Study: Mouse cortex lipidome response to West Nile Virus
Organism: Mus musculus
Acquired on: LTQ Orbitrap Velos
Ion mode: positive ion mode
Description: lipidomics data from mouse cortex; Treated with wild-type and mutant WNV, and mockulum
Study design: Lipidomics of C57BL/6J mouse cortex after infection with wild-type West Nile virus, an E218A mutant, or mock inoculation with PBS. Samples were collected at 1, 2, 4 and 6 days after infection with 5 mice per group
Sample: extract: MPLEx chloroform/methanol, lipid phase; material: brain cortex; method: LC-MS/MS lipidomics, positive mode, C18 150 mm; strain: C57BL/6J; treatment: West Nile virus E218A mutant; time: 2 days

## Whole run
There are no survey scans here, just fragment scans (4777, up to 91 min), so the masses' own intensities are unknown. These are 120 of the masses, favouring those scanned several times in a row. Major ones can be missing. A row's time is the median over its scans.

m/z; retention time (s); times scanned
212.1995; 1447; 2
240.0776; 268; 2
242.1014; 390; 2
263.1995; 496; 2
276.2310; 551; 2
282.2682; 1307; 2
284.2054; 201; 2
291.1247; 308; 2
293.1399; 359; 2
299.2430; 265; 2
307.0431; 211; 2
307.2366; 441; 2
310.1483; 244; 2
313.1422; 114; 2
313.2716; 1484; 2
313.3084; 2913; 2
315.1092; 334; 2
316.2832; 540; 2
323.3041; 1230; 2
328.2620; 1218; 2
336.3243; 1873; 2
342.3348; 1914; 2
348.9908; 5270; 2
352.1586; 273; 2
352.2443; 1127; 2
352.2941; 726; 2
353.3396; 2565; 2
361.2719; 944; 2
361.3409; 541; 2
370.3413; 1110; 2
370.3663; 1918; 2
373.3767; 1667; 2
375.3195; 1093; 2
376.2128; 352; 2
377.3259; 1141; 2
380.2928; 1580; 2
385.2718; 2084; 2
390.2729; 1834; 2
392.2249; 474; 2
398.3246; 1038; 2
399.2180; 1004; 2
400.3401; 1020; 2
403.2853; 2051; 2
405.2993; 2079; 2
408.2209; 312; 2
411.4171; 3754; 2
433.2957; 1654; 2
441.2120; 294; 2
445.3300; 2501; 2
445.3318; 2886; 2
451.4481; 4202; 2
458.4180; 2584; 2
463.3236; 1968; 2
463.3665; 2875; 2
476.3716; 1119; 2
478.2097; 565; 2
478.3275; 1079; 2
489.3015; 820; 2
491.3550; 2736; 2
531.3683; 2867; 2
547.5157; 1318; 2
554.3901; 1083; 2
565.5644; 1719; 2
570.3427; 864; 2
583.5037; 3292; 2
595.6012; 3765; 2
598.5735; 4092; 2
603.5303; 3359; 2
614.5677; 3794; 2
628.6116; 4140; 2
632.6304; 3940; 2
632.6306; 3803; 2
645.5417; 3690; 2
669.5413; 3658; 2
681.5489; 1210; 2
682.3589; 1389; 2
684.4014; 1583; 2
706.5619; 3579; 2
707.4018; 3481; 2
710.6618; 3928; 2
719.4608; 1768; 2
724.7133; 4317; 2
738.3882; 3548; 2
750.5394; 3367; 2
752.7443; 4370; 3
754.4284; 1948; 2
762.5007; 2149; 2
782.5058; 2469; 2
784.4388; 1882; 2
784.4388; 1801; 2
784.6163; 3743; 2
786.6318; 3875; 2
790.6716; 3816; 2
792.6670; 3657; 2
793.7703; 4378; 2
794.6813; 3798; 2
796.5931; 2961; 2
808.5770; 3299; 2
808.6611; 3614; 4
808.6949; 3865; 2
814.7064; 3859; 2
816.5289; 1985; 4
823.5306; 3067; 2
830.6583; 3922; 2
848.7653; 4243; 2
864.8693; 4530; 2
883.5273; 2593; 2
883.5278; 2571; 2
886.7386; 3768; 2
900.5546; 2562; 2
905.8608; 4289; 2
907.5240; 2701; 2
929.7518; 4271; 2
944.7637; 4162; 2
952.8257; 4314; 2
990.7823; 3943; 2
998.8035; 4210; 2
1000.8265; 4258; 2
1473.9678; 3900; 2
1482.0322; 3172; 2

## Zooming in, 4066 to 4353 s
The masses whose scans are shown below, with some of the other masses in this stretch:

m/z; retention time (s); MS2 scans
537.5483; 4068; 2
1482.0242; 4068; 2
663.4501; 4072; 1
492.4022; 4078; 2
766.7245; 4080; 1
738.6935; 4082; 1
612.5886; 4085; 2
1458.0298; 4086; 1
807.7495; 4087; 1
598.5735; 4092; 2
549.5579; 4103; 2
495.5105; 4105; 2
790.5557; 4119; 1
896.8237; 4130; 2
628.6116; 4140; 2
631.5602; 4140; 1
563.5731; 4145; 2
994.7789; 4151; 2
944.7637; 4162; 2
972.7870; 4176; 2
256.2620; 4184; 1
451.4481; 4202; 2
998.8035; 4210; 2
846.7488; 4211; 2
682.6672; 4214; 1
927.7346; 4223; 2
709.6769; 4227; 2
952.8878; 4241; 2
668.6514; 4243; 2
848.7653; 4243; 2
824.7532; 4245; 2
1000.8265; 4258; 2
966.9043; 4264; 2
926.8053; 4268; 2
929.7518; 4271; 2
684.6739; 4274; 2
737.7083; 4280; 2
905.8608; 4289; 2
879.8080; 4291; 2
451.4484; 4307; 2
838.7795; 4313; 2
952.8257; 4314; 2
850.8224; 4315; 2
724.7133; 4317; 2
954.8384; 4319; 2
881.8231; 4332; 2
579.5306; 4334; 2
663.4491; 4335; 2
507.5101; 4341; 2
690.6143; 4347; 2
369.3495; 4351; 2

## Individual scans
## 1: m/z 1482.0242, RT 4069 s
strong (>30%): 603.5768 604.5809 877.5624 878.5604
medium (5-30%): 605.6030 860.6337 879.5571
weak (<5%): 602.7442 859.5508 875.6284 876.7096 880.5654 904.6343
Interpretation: Tentative composition C81H150NaO17P2+. The selected precursor is its M+2 isotope peak.

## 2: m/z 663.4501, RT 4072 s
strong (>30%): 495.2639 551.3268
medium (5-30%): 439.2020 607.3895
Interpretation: [M+H]+ of C42H63O4P, probably Tris(2,4-di-tert-butylphenyl)phosphate, CC(C)(C)c1ccc(OP(=O)(Oc2ccc(C(C)(C)C)cc2C(C)(C)C)Oc2ccc(C(C)(C)C)cc2C(C)(C)C)c(C(C)(C)C)c1. Class: Organic phosphoric acids and derivatives.
Ranked candidates for C42H63O4P [M+H]+:
Tris(2,4-di-tert-butylphenyl)phosphate, CC(C)(C)c1ccc(OP(=O)(Oc2ccc(C(C)(C)C)cc2C(C)(C)C)Oc2ccc(C(C)(C)C)cc2C(C)(C)C)c(C(C)(C)C)c1: 80%
tris(3,5-ditert-butylphenyl) phosphate, CC(C)(C)c1cc(OP(=O)(Oc2cc(C(C)(C)C)cc(C(C)(C)C)c2)Oc2cc(C(C)(C)C)cc(C(C)(C)C)c2)cc(C(C)(C)C)c1: 4%
not listed: 16%
Peaks:
439.2020 C26H32O4P+
495.2639 C30H40O4P+
551.3268 C34H48O4P+
607.3895 C38H56O4P+ loss of C4H8

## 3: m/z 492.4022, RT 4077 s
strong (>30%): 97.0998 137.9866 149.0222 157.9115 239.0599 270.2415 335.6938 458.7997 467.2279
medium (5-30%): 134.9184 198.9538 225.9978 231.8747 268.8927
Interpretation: Tentative composition C30H54NO4+.

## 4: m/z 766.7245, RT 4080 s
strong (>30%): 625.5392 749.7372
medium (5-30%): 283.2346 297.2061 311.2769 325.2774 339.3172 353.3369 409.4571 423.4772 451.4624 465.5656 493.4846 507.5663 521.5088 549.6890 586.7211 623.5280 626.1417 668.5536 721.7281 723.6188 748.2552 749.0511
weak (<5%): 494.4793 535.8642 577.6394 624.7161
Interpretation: Tentative composition C48H96NO5+. Much of the strong signal is not assigned to this ion.

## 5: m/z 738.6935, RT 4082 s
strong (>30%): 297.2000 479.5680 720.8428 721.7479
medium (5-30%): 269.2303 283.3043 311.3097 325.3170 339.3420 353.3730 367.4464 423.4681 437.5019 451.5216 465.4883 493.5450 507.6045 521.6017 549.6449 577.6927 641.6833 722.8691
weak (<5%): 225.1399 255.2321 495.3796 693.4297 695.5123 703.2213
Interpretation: Tentative composition C46H92NO5+. This scan alone may not settle the call. Much of the strong signal is not assigned to this ion.

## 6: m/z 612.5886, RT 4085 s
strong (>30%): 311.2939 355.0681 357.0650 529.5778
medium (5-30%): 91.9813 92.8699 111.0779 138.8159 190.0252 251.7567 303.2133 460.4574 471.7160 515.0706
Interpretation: Likely formula C38H74O4 ([M+NH4]+, ion C38H78NO4+).

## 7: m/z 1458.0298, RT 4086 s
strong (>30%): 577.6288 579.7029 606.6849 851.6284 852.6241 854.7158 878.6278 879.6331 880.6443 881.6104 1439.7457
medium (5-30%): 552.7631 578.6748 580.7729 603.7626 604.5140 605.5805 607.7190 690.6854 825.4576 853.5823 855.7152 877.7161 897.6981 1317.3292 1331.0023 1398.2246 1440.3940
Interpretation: Tentative composition C81H151O17P2+. This ion alone may not settle the call. Much of the strong signal is not assigned to this ion.

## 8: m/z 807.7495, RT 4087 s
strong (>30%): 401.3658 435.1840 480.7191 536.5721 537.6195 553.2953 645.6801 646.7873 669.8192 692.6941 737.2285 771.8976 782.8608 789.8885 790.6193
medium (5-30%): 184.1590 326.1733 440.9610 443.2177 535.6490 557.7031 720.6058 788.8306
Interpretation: Tentative composition C50H99N2O5+. This ion alone may not settle the call.

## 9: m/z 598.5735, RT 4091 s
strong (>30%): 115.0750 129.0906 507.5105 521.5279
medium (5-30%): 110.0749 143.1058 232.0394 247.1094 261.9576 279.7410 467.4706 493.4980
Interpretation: Tentative composition C37H76NO4+.
Peaks:
115.0750 C6H11O2+
129.0906 C7H13O2+
143.1058 C8H15O2+
493.4980 C33H65O2+
507.5105 C34H67O2+ loss of C3H9NO2
521.5279 C35H69O2+ loss of C2H7NO2

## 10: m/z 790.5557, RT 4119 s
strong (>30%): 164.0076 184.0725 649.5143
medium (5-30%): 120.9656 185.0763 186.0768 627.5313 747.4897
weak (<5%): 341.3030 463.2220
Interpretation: Tentatively the lipid PS 36:1 (C42H80NO10P, [M+H]+). The call may need more than this one scan.
Peaks:
184.0725 C5H15NO4P+
627.5313 C41H71O4+
649.5143 C36H74O7P+

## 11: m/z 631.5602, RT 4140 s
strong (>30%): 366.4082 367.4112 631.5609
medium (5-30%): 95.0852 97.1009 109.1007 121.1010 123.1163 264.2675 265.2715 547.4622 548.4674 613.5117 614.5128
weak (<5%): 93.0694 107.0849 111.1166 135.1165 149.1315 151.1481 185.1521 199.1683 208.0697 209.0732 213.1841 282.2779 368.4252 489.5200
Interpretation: Tentative composition C39H76NaO4+. This ion alone may not settle the call.

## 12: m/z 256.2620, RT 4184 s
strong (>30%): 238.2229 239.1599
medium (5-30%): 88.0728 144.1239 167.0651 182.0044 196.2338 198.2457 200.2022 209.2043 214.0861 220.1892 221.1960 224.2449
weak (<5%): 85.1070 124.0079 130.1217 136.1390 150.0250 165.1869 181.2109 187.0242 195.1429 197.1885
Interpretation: Tentative composition C16H34NO+. This scan alone may not settle the call.

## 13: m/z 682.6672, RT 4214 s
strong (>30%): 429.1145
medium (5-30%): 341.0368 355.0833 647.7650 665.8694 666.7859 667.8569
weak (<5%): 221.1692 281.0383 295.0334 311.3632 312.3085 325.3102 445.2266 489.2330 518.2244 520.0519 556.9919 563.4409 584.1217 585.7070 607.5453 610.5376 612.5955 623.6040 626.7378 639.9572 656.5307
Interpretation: Tentative composition C43H88NO4+. Much of the strong signal is not assigned to this ion.

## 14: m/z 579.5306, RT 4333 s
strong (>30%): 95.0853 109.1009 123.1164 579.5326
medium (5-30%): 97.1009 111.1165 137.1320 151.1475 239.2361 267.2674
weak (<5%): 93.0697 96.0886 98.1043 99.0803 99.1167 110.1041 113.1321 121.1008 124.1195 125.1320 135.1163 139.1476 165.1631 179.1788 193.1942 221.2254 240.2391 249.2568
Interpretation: Tentative composition C37H71O4+.
Peaks:
95.0853 C7H11+
97.1009 C7H13+
109.1009 C8H13+
111.1165 C8H15+
123.1164 C9H15+
125.1320 C9H17+
137.1320 C10H17+
151.1475 C11H19+
165.1631 C12H21+
221.2254 C16H29+
239.2361 C16H31O+
249.2568 C18H33+
267.2674 C18H35O+
579.5326 C37H71O4+ (precursor)

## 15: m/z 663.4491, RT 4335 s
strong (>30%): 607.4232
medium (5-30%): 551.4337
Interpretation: [M+H]+ of C42H63O4P, probably Tris(2,4-di-tert-butylphenyl)phosphate, CC(C)(C)c1ccc(OP(=O)(Oc2ccc(C(C)(C)C)cc2C(C)(C)C)Oc2ccc(C(C)(C)C)cc2C(C)(C)C)c(C(C)(C)C)c1. This scan alone may not settle the call.
Ranked candidates for C42H63O4P [M+H]+:
Tris(2,4-di-tert-butylphenyl)phosphate, CC(C)(C)c1ccc(OP(=O)(Oc2ccc(C(C)(C)C)cc2C(C)(C)C)Oc2ccc(C(C)(C)C)cc2C(C)(C)C)c(C(C)(C)C)c1: 74%
tris(3,5-ditert-butylphenyl) phosphate, CC(C)(C)c1cc(OP(=O)(Oc2cc(C(C)(C)C)cc(C(C)(C)C)c2)Oc2cc(C(C)(C)C)cc(C(C)(C)C)c2)cc(C(C)(C)C)c1: 4%
not listed: 22%
Peaks:
607.4232 C39H60O3P+ loss of C3H4O

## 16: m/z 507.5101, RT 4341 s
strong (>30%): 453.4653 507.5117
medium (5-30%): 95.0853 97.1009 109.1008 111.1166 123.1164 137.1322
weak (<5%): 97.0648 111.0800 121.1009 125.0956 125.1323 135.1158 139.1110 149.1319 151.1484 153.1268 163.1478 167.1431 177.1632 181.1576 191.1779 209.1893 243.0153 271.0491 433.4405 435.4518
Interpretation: Tentative composition C34H67O2+.
Peaks:
95.0853 C7H11+
97.0648 C6H9O+
97.1009 C7H13+
109.1008 C8H13+
111.0800 C7H11O+
111.1166 C8H15+
121.1009 C9H13+
123.1164 C9H15+
125.0956 C8H13O+
125.1323 C9H17+
135.1158 C10H15+
137.1322 C10H17+
139.1110 C9H15O+
149.1319 C11H17+
151.1484 C11H19+
153.1268 C10H17O+
163.1478 C12H19+
167.1431 C11H19O+
177.1632 C13H21+
181.1576 C12H21O+
191.1779 C14H23+
209.1893 C14H25O+
433.4405 C30H57O+ loss of C4H10O
453.4653 C30H61O2+ loss of C4H6
507.5117 C34H67O2+ (precursor)

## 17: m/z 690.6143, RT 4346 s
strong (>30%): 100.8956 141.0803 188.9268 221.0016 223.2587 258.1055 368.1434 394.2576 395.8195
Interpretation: Tentative composition C47H80NO2+.

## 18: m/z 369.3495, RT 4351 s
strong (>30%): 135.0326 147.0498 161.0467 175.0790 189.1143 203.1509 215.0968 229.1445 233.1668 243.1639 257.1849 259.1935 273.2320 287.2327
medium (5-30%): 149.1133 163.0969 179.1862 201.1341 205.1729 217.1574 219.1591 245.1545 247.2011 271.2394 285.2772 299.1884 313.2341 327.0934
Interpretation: Composition C27H45+; not identified further. This scan alone may not settle the call. Much of the strong signal is not assigned to this ion.

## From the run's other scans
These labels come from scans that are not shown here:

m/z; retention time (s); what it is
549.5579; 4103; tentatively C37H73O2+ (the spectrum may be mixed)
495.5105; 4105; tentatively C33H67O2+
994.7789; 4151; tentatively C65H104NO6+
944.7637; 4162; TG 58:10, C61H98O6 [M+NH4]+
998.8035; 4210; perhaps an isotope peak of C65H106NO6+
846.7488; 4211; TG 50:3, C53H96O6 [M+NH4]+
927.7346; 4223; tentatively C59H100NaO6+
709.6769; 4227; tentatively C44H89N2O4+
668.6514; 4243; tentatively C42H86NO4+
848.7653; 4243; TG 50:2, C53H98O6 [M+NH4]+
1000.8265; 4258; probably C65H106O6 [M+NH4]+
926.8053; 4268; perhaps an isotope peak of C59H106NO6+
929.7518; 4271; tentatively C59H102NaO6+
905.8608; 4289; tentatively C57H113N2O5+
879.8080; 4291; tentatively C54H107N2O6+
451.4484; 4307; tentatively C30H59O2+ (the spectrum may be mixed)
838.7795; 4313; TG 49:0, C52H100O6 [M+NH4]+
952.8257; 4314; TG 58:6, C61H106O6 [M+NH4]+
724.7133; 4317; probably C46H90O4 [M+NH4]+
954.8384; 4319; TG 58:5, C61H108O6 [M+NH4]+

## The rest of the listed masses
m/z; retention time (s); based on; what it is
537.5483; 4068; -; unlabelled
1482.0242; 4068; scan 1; perhaps an isotope peak of C81H150NaO17P2+
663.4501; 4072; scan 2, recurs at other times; likely Tris(2,4-di-tert-butylphenyl)phosphate, C42H63O4P [M+H]+, usually a lab contaminant (perhaps background, or a peak's tail)
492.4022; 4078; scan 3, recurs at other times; tentatively C30H54NO4+ (perhaps background, or a peak's tail)
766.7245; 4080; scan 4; tentatively C48H96NO5+ (the spectrum may be mixed)
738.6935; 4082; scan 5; tentatively C46H92NO5+ (the spectrum may be mixed)
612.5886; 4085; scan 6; probably C38H74O4 [M+NH4]+
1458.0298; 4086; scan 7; tentatively C81H151O17P2+ (the spectrum may be mixed)
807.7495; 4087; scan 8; tentatively C50H99N2O5+
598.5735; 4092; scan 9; tentatively C37H76NO4+
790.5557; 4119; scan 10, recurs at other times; tentatively PS 36:1, C42H80NO10P [M+H]+ (perhaps background, or a peak's tail)
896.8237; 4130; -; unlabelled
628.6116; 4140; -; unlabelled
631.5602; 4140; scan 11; tentatively C39H76NaO4+
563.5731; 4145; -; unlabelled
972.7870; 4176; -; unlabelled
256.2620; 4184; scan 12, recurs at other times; tentatively C16H34NO+ (perhaps background, or a peak's tail)
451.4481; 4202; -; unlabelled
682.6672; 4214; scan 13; tentatively C43H88NO4+ (the spectrum may be mixed)
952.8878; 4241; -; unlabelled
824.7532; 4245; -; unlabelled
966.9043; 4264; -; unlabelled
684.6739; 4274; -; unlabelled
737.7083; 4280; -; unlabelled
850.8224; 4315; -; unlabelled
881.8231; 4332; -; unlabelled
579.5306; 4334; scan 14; tentatively C37H71O4+
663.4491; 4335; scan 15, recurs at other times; likely Tris(2,4-di-tert-butylphenyl)phosphate, C42H63O4P [M+H]+, usually a lab contaminant (perhaps background, or a peak's tail)
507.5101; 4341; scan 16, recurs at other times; tentatively C34H67O2+ (perhaps background, or a peak's tail)
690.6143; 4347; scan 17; tentatively C47H80NO2+
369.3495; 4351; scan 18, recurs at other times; probably C27H45+ (the spectrum may be mixed) (perhaps background, or a peak's tail)